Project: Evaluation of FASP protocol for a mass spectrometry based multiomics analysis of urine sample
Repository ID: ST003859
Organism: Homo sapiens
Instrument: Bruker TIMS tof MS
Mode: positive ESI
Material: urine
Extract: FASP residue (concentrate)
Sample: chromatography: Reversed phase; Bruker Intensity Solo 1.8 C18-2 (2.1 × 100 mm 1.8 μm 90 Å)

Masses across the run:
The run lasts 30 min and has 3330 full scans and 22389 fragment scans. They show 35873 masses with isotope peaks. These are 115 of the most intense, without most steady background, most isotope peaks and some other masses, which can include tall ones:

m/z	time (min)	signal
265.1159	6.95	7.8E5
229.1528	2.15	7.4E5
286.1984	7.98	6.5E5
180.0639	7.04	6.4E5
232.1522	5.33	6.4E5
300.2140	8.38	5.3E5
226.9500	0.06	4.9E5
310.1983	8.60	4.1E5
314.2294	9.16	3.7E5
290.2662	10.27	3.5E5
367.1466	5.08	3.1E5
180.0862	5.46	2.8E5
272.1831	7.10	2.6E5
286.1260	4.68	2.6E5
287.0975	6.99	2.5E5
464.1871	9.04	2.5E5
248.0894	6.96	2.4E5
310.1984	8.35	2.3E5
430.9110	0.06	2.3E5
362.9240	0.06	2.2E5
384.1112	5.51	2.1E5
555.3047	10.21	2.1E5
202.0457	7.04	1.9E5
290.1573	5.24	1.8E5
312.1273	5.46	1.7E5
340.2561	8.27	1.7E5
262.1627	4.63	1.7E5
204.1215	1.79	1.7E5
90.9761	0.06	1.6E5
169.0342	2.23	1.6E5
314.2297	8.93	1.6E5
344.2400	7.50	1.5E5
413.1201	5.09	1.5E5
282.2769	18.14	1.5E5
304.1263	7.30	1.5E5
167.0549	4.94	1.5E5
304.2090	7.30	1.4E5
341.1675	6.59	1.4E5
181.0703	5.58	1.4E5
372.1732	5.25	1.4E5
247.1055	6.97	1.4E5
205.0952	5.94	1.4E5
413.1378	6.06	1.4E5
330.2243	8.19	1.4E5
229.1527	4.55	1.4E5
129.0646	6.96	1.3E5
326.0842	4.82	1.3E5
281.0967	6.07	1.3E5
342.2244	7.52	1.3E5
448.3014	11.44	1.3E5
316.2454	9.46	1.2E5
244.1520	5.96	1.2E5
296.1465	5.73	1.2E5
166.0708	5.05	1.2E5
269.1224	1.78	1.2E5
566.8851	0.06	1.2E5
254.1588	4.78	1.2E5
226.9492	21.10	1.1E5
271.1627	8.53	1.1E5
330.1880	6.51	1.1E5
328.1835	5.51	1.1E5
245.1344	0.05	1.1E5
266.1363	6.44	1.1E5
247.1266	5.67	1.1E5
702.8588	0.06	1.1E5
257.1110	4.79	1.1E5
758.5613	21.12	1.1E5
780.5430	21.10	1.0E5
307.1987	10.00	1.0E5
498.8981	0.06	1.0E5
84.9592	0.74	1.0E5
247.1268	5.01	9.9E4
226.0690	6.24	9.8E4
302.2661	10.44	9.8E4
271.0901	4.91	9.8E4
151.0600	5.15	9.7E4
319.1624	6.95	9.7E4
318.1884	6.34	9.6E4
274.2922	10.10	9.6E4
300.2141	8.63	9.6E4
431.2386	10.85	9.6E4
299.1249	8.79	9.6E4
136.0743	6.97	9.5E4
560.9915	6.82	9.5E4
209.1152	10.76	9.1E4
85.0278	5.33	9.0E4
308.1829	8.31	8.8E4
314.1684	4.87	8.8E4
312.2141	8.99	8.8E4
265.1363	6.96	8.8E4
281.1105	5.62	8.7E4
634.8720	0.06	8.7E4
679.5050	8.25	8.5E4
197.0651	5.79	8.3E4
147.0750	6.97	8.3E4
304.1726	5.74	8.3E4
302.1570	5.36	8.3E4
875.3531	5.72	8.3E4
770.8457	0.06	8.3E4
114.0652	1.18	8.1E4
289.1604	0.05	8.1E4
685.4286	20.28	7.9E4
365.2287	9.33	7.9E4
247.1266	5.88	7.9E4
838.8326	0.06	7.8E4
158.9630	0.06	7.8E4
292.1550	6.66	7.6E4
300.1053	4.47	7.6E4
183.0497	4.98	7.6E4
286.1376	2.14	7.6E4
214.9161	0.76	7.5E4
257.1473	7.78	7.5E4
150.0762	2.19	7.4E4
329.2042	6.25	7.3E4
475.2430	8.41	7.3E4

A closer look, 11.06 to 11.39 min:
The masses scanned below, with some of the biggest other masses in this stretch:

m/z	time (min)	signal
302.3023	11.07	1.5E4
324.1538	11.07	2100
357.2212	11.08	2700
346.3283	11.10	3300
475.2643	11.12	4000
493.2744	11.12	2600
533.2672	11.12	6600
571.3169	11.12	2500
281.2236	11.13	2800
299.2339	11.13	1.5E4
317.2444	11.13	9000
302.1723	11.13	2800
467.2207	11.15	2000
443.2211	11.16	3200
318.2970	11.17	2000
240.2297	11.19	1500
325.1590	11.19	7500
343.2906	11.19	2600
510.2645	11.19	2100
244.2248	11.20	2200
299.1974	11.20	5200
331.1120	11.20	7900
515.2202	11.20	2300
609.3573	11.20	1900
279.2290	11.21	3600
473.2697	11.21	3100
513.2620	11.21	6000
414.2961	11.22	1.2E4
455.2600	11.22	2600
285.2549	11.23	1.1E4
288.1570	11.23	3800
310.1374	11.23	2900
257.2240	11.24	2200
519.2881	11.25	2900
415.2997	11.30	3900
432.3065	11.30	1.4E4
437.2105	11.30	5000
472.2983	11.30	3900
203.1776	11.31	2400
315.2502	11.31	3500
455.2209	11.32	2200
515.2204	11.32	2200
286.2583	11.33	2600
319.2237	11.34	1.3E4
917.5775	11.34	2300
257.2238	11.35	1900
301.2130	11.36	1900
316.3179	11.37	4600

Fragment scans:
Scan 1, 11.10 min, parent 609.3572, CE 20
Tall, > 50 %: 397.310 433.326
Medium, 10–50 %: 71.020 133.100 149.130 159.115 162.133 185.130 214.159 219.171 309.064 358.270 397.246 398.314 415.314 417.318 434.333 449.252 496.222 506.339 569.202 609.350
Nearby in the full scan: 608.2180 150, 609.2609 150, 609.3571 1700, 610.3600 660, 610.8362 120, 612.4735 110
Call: Tentative composition C33H53O10+. Some main peaks are unassigned, so the spectrum may be mixed.

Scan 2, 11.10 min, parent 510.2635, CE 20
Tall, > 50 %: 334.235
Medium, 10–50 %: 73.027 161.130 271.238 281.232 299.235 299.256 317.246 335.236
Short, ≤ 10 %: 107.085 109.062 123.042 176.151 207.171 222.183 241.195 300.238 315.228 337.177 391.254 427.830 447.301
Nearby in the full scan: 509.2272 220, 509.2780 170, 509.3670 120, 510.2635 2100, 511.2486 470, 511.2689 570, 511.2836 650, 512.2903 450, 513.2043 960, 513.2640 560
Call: Tentative composition C26H40NO9+. This scan alone may not settle the call.
Peak assignments: 73.027 C3H5O2+; 107.085 C8H11+; 123.042 C7H7O2+; 222.183 C14H24NO+; 299.235 C21H31O+; 299.256 C18H35O3+; 317.246 C21H33O2+ loss of C5H7NO7; 334.235 C20H32NO3+ loss of C6H8O6

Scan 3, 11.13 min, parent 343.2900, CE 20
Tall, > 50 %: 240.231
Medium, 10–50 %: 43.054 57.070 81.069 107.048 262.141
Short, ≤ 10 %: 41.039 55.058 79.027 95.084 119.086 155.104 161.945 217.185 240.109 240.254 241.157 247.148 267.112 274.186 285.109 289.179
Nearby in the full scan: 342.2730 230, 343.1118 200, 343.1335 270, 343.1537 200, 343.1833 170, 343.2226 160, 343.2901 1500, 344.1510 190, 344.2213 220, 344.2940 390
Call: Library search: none. No confident formula. By mass alone: 107.048 C7H7O+, 81.069 C6H9+, 57.070 C4H9+, 43.054 C3H7+, 41.039 C3H5+. The spectrum may be mixed.

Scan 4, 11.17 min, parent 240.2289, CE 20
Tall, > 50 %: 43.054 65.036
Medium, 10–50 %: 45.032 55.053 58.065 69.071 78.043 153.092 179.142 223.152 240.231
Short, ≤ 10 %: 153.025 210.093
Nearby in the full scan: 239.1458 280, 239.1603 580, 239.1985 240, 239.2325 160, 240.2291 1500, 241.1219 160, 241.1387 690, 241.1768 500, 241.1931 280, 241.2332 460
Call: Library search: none. No confident formula.

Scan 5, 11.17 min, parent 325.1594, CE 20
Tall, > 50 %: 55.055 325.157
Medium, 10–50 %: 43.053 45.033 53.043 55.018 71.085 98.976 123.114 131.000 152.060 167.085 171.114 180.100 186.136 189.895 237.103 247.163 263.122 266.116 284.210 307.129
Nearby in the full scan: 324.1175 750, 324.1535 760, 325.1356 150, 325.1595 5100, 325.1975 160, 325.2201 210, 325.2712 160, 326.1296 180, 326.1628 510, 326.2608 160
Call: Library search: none. No confident formula. By mass alone: 71.085 C5H11+, 45.033 C2H5O+.

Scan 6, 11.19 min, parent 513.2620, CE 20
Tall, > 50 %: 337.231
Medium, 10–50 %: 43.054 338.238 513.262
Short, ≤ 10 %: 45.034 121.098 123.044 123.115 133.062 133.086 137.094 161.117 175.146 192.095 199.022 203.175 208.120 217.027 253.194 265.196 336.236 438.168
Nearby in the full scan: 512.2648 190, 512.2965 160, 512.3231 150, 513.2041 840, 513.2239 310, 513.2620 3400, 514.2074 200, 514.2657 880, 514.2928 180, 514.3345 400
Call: Tentative composition C24H42NaO10+.
Peak assignments: 43.054 C3H7+; 45.034 C2H5O+; 123.044 C7H7O2+; 133.062 C7H10NaO+; 137.094 C7H14NaO+; 161.117 C8H17O3+; 175.146 C13H19+; 199.022 C8H7O6+; 253.194 C19H25+; 337.231 C18H34NaO4+ loss of C6H8O6; 513.262 precursor

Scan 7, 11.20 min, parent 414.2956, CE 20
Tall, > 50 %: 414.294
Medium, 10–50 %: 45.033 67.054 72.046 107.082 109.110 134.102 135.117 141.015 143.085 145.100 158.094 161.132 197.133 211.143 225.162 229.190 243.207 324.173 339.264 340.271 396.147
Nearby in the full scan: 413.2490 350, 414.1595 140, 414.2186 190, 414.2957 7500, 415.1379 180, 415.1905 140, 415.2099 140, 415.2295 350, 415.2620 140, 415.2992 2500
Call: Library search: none. No confident formula. By mass alone: 145.100 C11H13+, 67.054 C5H7+, 45.033 C2H5O+.

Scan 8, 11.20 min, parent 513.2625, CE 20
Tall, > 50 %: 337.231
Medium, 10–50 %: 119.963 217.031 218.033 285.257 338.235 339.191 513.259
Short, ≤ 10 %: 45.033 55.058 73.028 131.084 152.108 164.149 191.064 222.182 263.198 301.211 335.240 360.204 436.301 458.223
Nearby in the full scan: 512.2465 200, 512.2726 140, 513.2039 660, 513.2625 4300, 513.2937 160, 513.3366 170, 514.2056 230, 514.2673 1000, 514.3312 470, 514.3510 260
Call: Tentative composition C24H42NaO10+. Likely class: Fatty Acyls.
Peak assignments: 45.033 C2H5O+; 73.028 C3H5O2+; 131.084 C10H11+; 263.198 C17H27O2+; 301.211 C18H30NaO2+; 335.240 C17H35O6+ loss of C7H7NaO4; 337.231 C18H34NaO4+ loss of C6H8O6; 513.259 precursor

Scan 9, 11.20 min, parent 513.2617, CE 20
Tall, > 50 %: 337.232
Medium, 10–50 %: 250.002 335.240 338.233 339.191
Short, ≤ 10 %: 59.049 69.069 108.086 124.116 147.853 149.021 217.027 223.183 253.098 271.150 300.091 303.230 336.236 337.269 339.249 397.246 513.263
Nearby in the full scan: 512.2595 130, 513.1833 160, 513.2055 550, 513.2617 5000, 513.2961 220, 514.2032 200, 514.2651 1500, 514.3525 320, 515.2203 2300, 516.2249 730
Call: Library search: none. No confident formula. Losses from the precursor: C6H8O6 to 337.232. By mass alone: 59.049 C3H7O+.

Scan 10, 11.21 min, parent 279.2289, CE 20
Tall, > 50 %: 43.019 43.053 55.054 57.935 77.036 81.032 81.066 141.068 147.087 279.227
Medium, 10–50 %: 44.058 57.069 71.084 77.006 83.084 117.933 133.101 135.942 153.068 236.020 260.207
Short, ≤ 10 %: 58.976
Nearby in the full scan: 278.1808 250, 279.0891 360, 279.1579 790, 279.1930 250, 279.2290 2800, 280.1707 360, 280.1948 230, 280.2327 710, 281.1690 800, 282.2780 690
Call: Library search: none. No confident formula. By mass alone: 55.054 C4H7+.

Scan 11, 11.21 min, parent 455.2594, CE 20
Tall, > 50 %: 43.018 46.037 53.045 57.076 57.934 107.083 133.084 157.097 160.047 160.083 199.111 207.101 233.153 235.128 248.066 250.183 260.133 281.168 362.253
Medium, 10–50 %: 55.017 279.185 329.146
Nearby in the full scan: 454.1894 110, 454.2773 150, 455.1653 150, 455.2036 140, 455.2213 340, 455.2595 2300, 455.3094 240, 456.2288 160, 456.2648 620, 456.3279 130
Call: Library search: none. No confident formula. By mass alone: 55.017 C3H3O+, 43.018 C2H3O+.

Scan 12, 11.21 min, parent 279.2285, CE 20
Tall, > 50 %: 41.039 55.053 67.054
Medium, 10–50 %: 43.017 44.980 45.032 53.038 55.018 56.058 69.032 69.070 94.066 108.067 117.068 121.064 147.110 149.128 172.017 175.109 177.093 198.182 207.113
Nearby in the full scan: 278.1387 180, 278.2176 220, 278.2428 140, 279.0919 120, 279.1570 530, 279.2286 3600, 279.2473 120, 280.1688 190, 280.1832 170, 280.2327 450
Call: Tentative composition C18H31O2+. This scan alone may not settle the call.
Peak assignments: 41.039 C3H5+; 43.017 C2H3O+; 45.032 C2H5O+; 53.038 C4H5+; 55.018 C3H3O+; 55.053 C4H7+; 67.054 C5H7+; 69.032 C4H5O+; 69.070 C5H9+; 121.064 C8H9O+ loss of C10H22O

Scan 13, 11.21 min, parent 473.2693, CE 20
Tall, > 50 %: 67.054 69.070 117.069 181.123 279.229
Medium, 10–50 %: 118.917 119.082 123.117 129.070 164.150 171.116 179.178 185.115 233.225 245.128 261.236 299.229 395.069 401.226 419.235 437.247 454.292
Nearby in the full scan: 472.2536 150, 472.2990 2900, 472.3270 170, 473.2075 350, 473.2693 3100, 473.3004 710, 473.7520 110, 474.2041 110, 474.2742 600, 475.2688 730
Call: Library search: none. No confident formula. By mass alone: 171.116 C13H15+, 117.069 C9H9+, 69.070 C5H9+, 67.054 C5H7+.

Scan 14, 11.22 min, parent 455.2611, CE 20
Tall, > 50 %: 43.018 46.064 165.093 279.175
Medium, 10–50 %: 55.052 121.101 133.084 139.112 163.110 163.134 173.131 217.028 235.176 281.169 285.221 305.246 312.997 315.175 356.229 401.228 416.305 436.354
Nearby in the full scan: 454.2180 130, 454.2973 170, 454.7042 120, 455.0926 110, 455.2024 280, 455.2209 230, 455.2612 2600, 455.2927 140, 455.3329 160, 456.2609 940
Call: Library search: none. No confident formula. By mass alone: 173.131 C13H17+, 133.084 C6H13O3+, 46.064 C2H8N+, 43.018 C2H3O+.

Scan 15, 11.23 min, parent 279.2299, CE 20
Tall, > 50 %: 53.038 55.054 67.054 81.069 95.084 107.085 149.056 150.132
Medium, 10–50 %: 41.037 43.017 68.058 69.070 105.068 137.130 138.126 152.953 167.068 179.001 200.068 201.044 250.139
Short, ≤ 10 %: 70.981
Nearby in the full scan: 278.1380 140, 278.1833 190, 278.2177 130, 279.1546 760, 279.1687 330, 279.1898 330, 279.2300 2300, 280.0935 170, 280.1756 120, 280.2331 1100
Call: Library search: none. No confident formula. By mass alone: 107.085 C8H11+, 81.069 C6H9+, 67.054 C5H7+, 55.054 C4H7+, 53.038 C4H5+, 43.017 C2H3O+.

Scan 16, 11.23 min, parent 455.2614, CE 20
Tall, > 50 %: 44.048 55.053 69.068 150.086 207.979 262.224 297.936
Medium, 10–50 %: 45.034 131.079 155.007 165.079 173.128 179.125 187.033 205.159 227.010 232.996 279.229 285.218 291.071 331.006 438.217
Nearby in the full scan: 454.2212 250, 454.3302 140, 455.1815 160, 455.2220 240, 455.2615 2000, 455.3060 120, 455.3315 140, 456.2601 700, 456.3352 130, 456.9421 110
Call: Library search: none. No confident formula. By mass alone: 45.034 C2H5O+.

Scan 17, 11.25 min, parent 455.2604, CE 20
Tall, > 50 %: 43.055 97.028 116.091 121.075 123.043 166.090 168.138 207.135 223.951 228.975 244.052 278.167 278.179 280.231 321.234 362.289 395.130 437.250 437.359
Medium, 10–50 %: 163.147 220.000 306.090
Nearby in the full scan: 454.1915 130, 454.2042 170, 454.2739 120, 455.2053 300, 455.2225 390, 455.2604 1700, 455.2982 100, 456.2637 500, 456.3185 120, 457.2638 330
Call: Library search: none. No confident formula. Losses from the precursor: H2O to 437.250. By mass alone: 163.147 C12H19+, 123.043 C7H7O2+, 121.075 C7H9N2+, 97.028 C5H5O2+.

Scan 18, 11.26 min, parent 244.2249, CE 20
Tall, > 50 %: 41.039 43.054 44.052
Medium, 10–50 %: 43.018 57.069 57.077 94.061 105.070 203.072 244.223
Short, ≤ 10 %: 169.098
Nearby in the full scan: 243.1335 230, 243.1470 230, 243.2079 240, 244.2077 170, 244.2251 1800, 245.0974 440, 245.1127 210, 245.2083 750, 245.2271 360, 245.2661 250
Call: Tentative composition C14H30NO2+. This scan alone may not settle the call.
Peak assignments: 41.039 C3H5+; 43.018 C2H3O+; 43.054 C3H7+; 57.069 C4H9+ loss of C10H21NO2; 105.070 C8H9+; 244.223 precursor

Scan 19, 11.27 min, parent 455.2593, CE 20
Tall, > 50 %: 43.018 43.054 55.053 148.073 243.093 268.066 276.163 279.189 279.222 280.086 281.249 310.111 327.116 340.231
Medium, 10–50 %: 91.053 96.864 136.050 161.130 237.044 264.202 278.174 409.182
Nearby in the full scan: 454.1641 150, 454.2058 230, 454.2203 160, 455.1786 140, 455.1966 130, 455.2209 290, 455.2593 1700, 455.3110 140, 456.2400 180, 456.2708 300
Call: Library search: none. No confident formula. By mass alone: 43.054 C3H7+, 43.018 C2H3O+.

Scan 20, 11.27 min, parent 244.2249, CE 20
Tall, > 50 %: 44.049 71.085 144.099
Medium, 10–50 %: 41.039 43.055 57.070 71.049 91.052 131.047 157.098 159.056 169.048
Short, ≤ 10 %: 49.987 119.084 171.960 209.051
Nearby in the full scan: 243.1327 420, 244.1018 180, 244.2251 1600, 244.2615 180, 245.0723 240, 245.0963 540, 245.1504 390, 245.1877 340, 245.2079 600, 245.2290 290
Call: Tentative composition C14H30NO2+.
Peak assignments: 41.039 C3H5+; 43.055 C3H7+; 44.049 C2H6N+; 57.070 C4H9+ loss of C10H21NO2; 71.049 C4H7O+ loss of C10H23NO; 71.085 C5H11+ loss of C9H19NO2

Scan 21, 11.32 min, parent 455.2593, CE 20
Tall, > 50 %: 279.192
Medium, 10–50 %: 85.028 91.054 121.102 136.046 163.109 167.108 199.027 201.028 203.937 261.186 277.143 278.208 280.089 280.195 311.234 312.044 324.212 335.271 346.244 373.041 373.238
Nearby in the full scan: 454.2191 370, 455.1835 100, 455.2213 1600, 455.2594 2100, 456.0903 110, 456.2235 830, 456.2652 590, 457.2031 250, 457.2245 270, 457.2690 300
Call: Tentative composition C24H39O8+. The call may need more than this one scan. The spectrum may be mixed.

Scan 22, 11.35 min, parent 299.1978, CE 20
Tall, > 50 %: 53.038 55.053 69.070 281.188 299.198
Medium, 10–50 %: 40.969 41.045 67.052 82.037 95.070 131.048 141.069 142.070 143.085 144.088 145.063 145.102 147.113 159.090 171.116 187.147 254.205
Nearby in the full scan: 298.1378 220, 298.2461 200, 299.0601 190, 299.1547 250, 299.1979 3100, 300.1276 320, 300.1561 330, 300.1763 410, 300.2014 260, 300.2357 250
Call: Tentative composition C20H27O2+.

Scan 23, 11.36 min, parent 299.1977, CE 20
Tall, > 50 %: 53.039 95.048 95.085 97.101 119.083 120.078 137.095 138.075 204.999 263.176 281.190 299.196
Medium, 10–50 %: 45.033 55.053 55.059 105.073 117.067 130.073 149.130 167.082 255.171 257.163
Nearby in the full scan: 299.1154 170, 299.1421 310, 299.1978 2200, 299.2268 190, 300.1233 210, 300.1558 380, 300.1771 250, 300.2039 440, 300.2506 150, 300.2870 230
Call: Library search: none. No confident formula. By mass alone: 137.095 C9H13O+, 97.101 C7H13+, 95.048 C6H7O+, 45.033 C2H5O+.

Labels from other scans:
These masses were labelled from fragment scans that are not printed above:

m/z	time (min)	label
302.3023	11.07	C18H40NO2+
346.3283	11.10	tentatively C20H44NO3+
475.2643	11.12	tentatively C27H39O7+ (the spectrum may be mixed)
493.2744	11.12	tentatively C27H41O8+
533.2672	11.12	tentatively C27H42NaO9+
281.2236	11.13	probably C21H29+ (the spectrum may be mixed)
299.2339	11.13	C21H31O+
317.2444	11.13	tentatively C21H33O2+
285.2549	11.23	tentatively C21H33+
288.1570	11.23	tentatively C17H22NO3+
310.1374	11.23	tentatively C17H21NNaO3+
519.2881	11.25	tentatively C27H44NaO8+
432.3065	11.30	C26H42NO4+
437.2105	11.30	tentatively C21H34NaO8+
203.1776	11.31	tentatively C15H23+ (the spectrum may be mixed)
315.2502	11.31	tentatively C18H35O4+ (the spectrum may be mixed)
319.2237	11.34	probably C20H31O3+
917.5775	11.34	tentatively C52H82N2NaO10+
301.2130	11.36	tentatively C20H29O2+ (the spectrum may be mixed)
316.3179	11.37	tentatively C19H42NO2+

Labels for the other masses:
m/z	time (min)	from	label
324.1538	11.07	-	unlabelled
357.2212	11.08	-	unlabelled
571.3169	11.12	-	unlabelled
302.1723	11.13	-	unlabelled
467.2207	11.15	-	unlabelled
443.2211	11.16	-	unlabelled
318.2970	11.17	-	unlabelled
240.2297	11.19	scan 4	unlabelled
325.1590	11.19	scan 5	unlabelled
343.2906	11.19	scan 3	unlabelled
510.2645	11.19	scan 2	tentatively C26H40NO9+
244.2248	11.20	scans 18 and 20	tentatively C14H30NO2+
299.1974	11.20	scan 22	tentatively C20H27O2+
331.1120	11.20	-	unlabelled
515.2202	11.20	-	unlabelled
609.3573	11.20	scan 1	tentatively C33H53O10+ (the spectrum may be mixed)
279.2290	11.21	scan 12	tentatively C18H31O2+
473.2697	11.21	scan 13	unlabelled
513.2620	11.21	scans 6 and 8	tentatively C24H42NaO10+
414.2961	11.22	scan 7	unlabelled
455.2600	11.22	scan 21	tentatively C24H39O8+ (the spectrum may be mixed)
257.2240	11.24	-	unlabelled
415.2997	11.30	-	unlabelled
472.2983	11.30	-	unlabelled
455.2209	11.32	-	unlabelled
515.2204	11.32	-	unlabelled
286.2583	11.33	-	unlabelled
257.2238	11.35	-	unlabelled